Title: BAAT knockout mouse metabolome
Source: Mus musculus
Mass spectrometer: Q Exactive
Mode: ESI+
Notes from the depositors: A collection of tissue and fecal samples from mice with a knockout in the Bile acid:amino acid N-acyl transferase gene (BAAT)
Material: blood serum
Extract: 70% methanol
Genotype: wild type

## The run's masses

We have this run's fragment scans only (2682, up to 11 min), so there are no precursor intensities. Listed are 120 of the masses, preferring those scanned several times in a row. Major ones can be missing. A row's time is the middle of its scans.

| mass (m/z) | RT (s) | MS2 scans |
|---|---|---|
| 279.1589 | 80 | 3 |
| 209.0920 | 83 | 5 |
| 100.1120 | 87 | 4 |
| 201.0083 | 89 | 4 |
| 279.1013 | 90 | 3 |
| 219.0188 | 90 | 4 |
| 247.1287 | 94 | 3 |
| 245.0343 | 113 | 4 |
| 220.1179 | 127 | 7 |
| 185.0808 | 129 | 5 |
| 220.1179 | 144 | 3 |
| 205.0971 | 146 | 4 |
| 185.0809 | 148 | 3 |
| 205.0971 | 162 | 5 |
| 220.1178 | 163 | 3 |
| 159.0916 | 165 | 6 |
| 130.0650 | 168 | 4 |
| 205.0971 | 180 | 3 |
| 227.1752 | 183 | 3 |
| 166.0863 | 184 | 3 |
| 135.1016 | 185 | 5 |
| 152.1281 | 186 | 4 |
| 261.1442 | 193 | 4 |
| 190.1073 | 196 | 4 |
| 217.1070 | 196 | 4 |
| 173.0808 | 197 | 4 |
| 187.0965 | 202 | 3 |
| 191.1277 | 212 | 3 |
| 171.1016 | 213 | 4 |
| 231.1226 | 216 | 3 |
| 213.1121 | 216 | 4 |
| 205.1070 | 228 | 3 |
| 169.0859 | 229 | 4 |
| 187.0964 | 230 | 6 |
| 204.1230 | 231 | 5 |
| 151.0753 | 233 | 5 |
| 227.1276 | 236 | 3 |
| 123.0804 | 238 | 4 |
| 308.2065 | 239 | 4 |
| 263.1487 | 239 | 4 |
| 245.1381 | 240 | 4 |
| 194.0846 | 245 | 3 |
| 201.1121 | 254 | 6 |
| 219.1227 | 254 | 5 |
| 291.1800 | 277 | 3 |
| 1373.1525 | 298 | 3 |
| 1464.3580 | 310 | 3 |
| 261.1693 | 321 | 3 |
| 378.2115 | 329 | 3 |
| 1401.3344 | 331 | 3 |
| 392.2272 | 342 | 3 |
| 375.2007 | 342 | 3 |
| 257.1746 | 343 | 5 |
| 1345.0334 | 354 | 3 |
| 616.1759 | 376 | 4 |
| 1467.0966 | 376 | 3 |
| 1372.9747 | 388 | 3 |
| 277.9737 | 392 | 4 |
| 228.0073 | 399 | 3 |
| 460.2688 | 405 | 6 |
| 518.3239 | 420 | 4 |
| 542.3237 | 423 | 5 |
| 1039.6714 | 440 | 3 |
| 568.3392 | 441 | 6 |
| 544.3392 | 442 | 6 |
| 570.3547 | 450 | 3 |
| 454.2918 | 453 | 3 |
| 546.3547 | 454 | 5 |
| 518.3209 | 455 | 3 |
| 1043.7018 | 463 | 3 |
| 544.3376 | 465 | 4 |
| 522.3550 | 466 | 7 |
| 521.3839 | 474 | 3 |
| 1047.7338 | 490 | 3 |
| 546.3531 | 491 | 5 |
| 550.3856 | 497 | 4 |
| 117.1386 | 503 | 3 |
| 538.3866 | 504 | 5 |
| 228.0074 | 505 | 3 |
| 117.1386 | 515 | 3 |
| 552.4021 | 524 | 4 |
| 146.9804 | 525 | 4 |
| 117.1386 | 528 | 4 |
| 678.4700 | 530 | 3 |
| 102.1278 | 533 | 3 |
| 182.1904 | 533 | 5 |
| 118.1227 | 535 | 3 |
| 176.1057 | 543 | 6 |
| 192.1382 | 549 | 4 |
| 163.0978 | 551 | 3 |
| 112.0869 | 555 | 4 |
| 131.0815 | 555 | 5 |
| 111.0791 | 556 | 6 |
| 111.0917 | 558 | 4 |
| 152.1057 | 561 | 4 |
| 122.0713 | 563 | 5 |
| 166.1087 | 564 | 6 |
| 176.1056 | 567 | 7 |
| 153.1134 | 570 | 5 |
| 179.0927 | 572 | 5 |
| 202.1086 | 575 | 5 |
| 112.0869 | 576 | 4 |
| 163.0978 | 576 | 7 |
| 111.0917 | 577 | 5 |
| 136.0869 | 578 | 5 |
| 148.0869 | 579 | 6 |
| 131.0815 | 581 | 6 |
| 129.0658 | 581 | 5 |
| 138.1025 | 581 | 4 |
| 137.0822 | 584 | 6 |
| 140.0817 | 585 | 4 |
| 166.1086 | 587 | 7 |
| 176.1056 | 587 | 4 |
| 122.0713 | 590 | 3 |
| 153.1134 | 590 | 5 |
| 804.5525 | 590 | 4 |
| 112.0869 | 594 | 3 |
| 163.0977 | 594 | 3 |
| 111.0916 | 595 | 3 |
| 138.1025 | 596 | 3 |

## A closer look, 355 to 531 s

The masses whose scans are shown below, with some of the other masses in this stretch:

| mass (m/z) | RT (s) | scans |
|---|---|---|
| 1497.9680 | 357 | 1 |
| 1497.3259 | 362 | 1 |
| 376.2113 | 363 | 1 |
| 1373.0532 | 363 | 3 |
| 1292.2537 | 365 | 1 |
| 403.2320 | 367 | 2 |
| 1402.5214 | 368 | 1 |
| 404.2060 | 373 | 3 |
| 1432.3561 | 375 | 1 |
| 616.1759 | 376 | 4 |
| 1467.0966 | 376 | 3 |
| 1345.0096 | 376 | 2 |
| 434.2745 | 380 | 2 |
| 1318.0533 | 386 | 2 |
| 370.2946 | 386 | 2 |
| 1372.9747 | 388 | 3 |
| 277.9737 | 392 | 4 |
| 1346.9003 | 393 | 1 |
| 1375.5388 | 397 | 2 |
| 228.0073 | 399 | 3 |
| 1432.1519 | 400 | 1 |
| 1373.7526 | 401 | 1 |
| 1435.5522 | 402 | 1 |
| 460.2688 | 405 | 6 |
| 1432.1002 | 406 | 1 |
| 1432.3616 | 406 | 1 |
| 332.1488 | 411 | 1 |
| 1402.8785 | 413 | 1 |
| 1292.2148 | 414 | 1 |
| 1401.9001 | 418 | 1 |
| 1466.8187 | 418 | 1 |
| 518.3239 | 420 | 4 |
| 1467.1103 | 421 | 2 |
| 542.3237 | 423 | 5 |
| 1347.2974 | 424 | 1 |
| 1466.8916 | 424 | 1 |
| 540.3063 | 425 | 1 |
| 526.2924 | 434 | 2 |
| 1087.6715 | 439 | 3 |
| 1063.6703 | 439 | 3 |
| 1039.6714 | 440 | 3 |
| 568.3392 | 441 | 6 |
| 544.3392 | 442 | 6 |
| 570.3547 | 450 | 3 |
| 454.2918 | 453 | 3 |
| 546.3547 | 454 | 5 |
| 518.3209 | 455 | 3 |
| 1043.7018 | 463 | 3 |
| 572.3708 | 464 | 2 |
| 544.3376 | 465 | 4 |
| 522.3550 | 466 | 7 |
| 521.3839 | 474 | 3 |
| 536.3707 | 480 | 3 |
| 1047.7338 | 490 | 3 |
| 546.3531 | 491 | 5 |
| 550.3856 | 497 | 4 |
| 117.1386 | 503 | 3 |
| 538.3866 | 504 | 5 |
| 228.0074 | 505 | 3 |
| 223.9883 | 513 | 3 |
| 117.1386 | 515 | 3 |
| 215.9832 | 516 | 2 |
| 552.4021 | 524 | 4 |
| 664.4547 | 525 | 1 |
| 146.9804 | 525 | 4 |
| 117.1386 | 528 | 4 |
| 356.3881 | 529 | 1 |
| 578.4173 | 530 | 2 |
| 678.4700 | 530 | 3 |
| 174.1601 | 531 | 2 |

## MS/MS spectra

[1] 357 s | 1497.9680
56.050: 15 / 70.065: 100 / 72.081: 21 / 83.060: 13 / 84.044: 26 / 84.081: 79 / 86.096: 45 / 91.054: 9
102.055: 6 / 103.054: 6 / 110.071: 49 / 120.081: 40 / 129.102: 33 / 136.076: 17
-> Fragments with one fitting formula: 110.071 C5H8N3+, 103.054 C8H7+, 102.055 C4H8NO2+, 91.054 C7H7+, 86.096 C5H12N+, 84.081 C5H10N+, 84.044 C4H6NO+, 83.060 C4H7N2+, 72.081 C4H10N+, 70.065 C4H8N+, 56.050 C3H6N+.

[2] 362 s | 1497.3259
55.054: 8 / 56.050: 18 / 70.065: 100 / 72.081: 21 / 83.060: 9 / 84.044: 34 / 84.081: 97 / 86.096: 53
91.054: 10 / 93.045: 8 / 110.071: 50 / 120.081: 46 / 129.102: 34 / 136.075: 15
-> Fragments with one fitting formula: 110.071 C5H8N3+, 93.045 C5H5N2+, 91.054 C7H7+, 86.096 C5H12N+, 84.081 C5H10N+, 84.044 C4H6NO+, 83.060 C4H7N2+, 72.081 C4H10N+, 70.065 C4H8N+, 56.050 C3H6N+, 55.054 C4H7+.

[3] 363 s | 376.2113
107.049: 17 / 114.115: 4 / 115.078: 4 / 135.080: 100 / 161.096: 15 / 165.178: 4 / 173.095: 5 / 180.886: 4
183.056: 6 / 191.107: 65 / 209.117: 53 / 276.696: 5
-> Level 2: Bisphenol A (2,3-dihydroxypropyl) glycidyl ether | C21H26O5 | [M+NH4]+ | CC(C)(c1ccc(OCC(O)CO)cc1)c1ccc(OCC2CO2)cc1.
Annotated peaks: 135.080: C9H11O+ | 161.096: C11H13O+ | 173.095: C12H13O+ | 191.107: C12H15O2+ (piece *C(C)(C)c1ccc(OCC2CO2)cc1) | 209.117: C12H17O3+ (piece *C(C)(C)c1ccc(OCC(O)CO)cc1)

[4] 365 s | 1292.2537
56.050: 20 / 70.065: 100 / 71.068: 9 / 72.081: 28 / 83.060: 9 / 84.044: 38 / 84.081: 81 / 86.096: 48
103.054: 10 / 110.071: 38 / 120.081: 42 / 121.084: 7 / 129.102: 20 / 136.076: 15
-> Fragments with one fitting formula: 110.071 C5H8N3+, 103.054 C8H7+, 86.096 C5H12N+, 84.081 C5H10N+, 84.044 C4H6NO+, 83.060 C4H7N2+, 72.081 C4H10N+, 70.065 C4H8N+, 56.050 C3H6N+.

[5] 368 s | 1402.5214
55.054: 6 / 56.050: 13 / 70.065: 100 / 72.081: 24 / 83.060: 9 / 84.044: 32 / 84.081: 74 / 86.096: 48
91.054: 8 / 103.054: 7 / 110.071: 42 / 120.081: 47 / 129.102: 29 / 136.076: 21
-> Fragments with one fitting formula: 110.071 C5H8N3+, 103.054 C8H7+, 91.054 C7H7+, 86.096 C5H12N+, 84.081 C5H10N+, 84.044 C4H6NO+, 83.060 C4H7N2+, 72.081 C4H10N+, 70.065 C4H8N+, 56.050 C3H6N+, 55.054 C4H7+.

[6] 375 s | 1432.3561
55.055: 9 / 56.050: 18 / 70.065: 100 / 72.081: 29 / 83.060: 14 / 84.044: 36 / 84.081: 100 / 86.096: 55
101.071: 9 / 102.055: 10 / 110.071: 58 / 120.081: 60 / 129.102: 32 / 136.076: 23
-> Fragments with one fitting formula: 110.071 C5H8N3+, 102.055 C4H8NO2+, 101.071 C4H9N2O+, 86.096 C5H12N+, 84.081 C5H10N+, 84.044 C4H6NO+, 83.060 C4H7N2+, 72.081 C4H10N+, 70.065 C4H8N+, 56.050 C3H6N+, 55.055 C4H7+.

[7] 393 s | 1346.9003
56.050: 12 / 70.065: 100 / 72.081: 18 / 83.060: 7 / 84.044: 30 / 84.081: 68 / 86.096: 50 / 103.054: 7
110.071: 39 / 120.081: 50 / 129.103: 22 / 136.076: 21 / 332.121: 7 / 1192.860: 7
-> Fragments with one fitting formula: 110.071 C5H8N3+, 103.054 C8H7+, 86.096 C5H12N+, 84.081 C5H10N+, 84.044 C4H6NO+, 83.060 C4H7N2+, 72.081 C4H10N+, 70.065 C4H8N+, 56.050 C3H6N+.

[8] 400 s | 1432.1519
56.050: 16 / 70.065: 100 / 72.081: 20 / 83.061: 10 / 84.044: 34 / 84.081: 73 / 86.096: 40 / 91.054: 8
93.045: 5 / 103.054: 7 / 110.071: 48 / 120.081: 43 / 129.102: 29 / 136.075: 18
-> Fragments with one fitting formula: 110.071 C5H8N3+, 103.054 C8H7+, 93.045 C5H5N2+, 91.054 C7H7+, 86.096 C5H12N+, 84.081 C5H10N+, 84.044 C4H6NO+, 83.061 C4H7N2+, 72.081 C4H10N+, 70.065 C4H8N+, 56.050 C3H6N+.

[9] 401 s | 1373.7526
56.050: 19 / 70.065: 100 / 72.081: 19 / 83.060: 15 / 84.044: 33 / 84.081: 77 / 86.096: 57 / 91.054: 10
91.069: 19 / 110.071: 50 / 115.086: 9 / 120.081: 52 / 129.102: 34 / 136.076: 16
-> Fragments with one fitting formula: 115.086 C5H11N2O+, 110.071 C5H8N3+, 91.054 C7H7+, 86.096 C5H12N+, 84.081 C5H10N+, 84.044 C4H6NO+, 83.060 C4H7N2+, 72.081 C4H10N+, 70.065 C4H8N+, 56.050 C3H6N+.

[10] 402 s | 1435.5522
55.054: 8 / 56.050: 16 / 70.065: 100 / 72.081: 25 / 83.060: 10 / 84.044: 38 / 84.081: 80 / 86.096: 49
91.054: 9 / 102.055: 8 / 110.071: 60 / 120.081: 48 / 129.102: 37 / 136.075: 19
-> Fragments with one fitting formula: 110.071 C5H8N3+, 102.055 C4H8NO2+, 91.054 C7H7+, 86.096 C5H12N+, 84.081 C5H10N+, 84.044 C4H6NO+, 83.060 C4H7N2+, 72.081 C4H10N+, 70.065 C4H8N+, 56.050 C3H6N+, 55.054 C4H7+.

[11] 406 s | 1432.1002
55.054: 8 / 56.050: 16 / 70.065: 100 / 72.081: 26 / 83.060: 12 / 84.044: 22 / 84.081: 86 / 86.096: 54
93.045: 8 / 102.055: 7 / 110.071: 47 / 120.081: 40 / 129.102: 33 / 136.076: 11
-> Fragments with one fitting formula: 110.071 C5H8N3+, 102.055 C4H8NO2+, 93.045 C5H5N2+, 86.096 C5H12N+, 84.081 C5H10N+, 84.044 C4H6NO+, 83.060 C4H7N2+, 72.081 C4H10N+, 70.065 C4H8N+, 56.050 C3H6N+, 55.054 C4H7+.

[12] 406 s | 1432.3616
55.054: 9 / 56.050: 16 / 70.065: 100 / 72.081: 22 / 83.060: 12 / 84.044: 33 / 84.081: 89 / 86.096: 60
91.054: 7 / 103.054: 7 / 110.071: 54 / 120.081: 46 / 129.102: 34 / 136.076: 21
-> Fragments with one fitting formula: 110.071 C5H8N3+, 103.054 C8H7+, 91.054 C7H7+, 86.096 C5H12N+, 84.081 C5H10N+, 84.044 C4H6NO+, 83.060 C4H7N2+, 72.081 C4H10N+, 70.065 C4H8N+, 56.050 C3H6N+, 55.054 C4H7+.

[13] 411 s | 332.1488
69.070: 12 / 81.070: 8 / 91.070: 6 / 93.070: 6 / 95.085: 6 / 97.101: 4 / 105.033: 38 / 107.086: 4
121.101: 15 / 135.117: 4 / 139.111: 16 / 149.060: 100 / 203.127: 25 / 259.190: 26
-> Ion formula C18H22NO5+; adduct and structure open. (p = 1.00).
Annotated peaks: 69.070: C5H9+ | 81.070: C6H9+ | 93.070: C7H9+ | 95.085: C7H11+ | 105.033: C7H5O+ | 121.101: C9H13+ | 139.111: C9H15O+ (C9H7NO4 lost) | 149.060: C9H9O2+ (C9H13NO3 lost)

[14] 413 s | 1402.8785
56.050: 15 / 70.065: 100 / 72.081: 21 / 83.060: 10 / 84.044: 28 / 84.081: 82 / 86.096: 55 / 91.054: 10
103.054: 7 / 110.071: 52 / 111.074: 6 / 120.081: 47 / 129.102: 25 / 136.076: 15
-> Fragments with one fitting formula: 110.071 C5H8N3+, 103.054 C8H7+, 91.054 C7H7+, 86.096 C5H12N+, 84.081 C5H10N+, 84.044 C4H6NO+, 83.060 C4H7N2+, 72.081 C4H10N+, 70.065 C4H8N+, 56.050 C3H6N+.

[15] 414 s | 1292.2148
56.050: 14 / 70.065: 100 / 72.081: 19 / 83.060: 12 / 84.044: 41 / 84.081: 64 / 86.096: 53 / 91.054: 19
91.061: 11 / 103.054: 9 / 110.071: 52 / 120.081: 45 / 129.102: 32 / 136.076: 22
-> Fragments with one fitting formula: 110.071 C5H8N3+, 103.054 C8H7+, 91.054 C7H7+, 86.096 C5H12N+, 84.081 C5H10N+, 84.044 C4H6NO+, 83.060 C4H7N2+, 72.081 C4H10N+, 70.065 C4H8N+, 56.050 C3H6N+.

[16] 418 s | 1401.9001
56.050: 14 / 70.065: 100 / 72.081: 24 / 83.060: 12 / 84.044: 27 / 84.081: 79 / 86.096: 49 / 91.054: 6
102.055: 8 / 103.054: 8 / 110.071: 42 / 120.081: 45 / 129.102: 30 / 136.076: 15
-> Fragments with one fitting formula: 110.071 C5H8N3+, 103.054 C8H7+, 102.055 C4H8NO2+, 91.054 C7H7+, 86.096 C5H12N+, 84.081 C5H10N+, 84.044 C4H6NO+, 83.060 C4H7N2+, 72.081 C4H10N+, 70.065 C4H8N+, 56.050 C3H6N+.

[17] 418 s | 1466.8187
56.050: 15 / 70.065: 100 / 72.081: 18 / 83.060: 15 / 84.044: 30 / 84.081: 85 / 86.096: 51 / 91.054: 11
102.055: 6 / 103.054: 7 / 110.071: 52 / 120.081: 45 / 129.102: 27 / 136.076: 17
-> Fragments with one fitting formula: 110.071 C5H8N3+, 103.054 C8H7+, 102.055 C4H8NO2+, 91.054 C7H7+, 86.096 C5H12N+, 84.081 C5H10N+, 84.044 C4H6NO+, 83.060 C4H7N2+, 72.081 C4H10N+, 70.065 C4H8N+, 56.050 C3H6N+.

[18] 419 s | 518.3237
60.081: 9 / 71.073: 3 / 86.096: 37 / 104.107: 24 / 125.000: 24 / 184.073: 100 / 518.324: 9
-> LPC 18:3, C26H48NO7P, [M+H]+; lysophosphatidylcholine by its class-specific fragments.
Annotated peaks: 60.081: C3H10N+ | 86.096: C5H12N+ | 104.107: C5H14NO+ | 125.000: C2H6O4P+ | 184.073: C5H15NO4P+ | 518.324: C26H49NO7P+ (precursor)

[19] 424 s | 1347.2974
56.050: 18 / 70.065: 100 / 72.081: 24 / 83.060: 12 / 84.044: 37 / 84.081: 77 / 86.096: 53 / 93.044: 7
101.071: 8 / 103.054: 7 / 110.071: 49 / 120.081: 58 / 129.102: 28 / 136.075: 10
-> Fragments with one fitting formula: 110.071 C5H8N3+, 103.054 C8H7+, 101.071 C4H9N2O+, 93.044 C5H5N2+, 86.096 C5H12N+, 84.081 C5H10N+, 84.044 C4H6NO+, 83.060 C4H7N2+, 72.081 C4H10N+, 70.065 C4H8N+, 56.050 C3H6N+.

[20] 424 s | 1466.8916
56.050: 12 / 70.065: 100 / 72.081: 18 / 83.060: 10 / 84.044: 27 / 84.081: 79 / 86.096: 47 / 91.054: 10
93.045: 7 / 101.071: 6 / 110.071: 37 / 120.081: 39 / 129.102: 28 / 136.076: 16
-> Fragments with one fitting formula: 110.071 C5H8N3+, 101.071 C4H9N2O+, 93.045 C5H5N2+, 91.054 C7H7+, 86.096 C5H12N+, 84.081 C5H10N+, 84.044 C4H6NO+, 83.060 C4H7N2+, 72.081 C4H10N+, 70.065 C4H8N+, 56.050 C3H6N+.

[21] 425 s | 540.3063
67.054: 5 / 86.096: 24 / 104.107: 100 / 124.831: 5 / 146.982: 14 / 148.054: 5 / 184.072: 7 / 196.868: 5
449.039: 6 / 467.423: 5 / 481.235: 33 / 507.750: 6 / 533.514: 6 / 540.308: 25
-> Elutes with scan 18, and the two masses fit one molecule, C26H48NO7P, as [M+H]+ there and [M+Na]+ here. The ion is then C26H48NNaO7P+.
Annotated peaks: 67.054: C5H7+ | 86.096: C5H12N+ | 104.107: C5H14NO+ | 146.982: C2H5NaO4P+ | 540.308: C26H48NNaO7P+ (precursor)

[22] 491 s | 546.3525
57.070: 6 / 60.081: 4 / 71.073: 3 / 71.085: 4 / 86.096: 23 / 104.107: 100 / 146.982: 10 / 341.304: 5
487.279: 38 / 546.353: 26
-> Ion formula C26H54NNaO7P+; adduct and structure open. (p = 1.00). Class: Glycerophospholipids.
Annotated peaks: 57.070: C4H9+ | 86.096: C5H12N+ | 104.107: C5H14NO+ | 146.982: C2H5NaO4P+ | 341.304: C21H41O3+ | 487.279: C23H45NaO7P+ (C3H9N lost) | 546.353: C26H54NNaO7P+ (precursor)

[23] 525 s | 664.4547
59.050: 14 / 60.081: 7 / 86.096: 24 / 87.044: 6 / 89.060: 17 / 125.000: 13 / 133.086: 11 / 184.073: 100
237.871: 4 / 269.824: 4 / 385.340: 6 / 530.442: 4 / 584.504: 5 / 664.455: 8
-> Ion formula C34H67NO9P+; adduct and structure open. (p = 0.94).
Annotated peaks: 59.050: C3H7O+ | 60.081: C3H10N+ | 86.096: C5H12N+ | 87.044: C4H7O2+ | 125.000: C2H6O4P+ | 184.073: C5H15NO4P+ | 530.442: C30H60NO6+ (C4H7O3P lost) | 664.455: C34H67NO9P+ (precursor)

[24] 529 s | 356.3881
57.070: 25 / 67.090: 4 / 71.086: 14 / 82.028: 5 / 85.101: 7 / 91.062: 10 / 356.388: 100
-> Ion formula C23H50NO+; adduct and structure open. (p = 0.99).
Annotated peaks: 57.070: C4H9+ | 71.086: C5H11+ | 85.101: C6H13+ | 356.388: C23H50NO+ (precursor)

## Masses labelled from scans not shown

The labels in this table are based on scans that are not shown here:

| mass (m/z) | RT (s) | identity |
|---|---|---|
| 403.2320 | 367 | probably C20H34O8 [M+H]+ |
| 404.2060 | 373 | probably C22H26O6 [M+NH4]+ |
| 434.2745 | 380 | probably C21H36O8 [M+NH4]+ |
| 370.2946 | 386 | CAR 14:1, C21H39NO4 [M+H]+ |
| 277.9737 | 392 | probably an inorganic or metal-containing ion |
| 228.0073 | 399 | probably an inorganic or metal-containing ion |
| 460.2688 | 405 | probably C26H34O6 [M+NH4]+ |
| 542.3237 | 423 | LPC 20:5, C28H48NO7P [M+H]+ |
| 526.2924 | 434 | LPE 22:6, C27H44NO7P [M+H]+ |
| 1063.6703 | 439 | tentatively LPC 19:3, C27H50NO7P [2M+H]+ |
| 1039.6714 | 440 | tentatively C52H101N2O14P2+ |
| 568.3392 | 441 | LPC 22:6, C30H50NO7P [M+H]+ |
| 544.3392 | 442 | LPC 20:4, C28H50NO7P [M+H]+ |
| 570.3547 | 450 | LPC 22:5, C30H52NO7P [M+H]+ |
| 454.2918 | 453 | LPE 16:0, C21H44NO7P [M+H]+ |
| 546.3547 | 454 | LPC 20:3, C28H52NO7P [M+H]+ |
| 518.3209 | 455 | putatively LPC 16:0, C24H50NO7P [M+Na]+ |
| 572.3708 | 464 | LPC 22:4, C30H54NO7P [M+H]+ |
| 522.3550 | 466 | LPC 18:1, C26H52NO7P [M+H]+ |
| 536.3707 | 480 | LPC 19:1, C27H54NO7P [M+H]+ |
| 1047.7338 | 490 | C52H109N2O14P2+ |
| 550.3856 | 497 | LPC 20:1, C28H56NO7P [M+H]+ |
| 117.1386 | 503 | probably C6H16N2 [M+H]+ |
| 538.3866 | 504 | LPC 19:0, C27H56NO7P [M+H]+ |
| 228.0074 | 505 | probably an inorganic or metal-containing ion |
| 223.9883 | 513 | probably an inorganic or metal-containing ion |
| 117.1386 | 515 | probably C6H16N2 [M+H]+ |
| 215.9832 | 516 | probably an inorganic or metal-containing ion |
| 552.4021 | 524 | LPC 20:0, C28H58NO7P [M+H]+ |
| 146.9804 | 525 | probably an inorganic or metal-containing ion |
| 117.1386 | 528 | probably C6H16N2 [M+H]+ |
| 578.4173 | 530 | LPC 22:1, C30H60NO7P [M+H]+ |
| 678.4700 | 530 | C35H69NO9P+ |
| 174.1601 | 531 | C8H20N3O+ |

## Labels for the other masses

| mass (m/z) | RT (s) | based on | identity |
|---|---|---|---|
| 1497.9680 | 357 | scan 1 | unlabelled |
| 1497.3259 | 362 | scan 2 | unlabelled |
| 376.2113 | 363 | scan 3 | putatively Bisphenol A (2,3-dihydroxypropyl) glycidyl ether, C21H26O5 [M+NH4]+, usually a lab contaminant |
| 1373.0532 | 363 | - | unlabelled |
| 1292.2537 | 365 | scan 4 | unlabelled |
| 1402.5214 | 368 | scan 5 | unlabelled |
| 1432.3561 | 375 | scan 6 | unlabelled |
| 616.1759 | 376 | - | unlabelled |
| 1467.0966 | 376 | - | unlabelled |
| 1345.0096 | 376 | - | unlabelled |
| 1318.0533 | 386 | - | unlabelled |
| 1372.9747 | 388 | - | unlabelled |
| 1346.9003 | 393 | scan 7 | unlabelled |
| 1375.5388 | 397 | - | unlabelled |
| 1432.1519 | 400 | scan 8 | unlabelled |
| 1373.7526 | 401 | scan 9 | unlabelled |
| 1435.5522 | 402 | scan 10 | unlabelled |
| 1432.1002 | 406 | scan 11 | unlabelled |
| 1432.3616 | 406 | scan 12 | unlabelled |
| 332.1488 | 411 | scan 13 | C18H22NO5+ |
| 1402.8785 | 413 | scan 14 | unlabelled |
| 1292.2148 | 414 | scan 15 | unlabelled |
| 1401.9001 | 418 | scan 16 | unlabelled |
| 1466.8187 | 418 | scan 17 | unlabelled |
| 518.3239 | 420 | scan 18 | LPC 18:3, C26H48NO7P [M+H]+ |
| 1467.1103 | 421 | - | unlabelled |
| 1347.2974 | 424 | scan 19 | unlabelled |
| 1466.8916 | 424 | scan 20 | unlabelled |
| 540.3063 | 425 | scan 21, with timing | probably [M+Na]+ of the molecule that gives 518.3239 (LPC 18:3) |
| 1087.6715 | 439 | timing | probably [2M+H]+ of the molecule that gives 544.3392 (LPC 20:4) |
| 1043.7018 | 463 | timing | probably [2M+H]+ of the molecule that gives 522.3550 (LPC 18:1) |
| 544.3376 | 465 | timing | probably [M+Na]+ of the molecule that gives 522.3550 (LPC 18:1) |
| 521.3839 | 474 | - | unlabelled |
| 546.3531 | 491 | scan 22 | C26H54NNaO7P+ |
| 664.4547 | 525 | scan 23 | C34H67NO9P+ |
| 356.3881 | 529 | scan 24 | C23H50NO+ |

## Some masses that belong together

- At 420 s, 2 masses probably come from one molecule, LPC 18:3 (C26H48NO7P): 518.3239 [M+H]+ and 540.3063 [M+Na]+.
- At 442 s, 2 masses probably come from one molecule, LPC 20:4 (C28H50NO7P): 544.3392 [M+H]+ and 1087.6715 [2M+H]+.
- At 466 s, 3 masses probably come from one molecule, LPC 18:1 (C26H52NO7P): 522.3550 [M+H]+, 544.3376 [M+Na]+ and 1043.7018 [2M+H]+.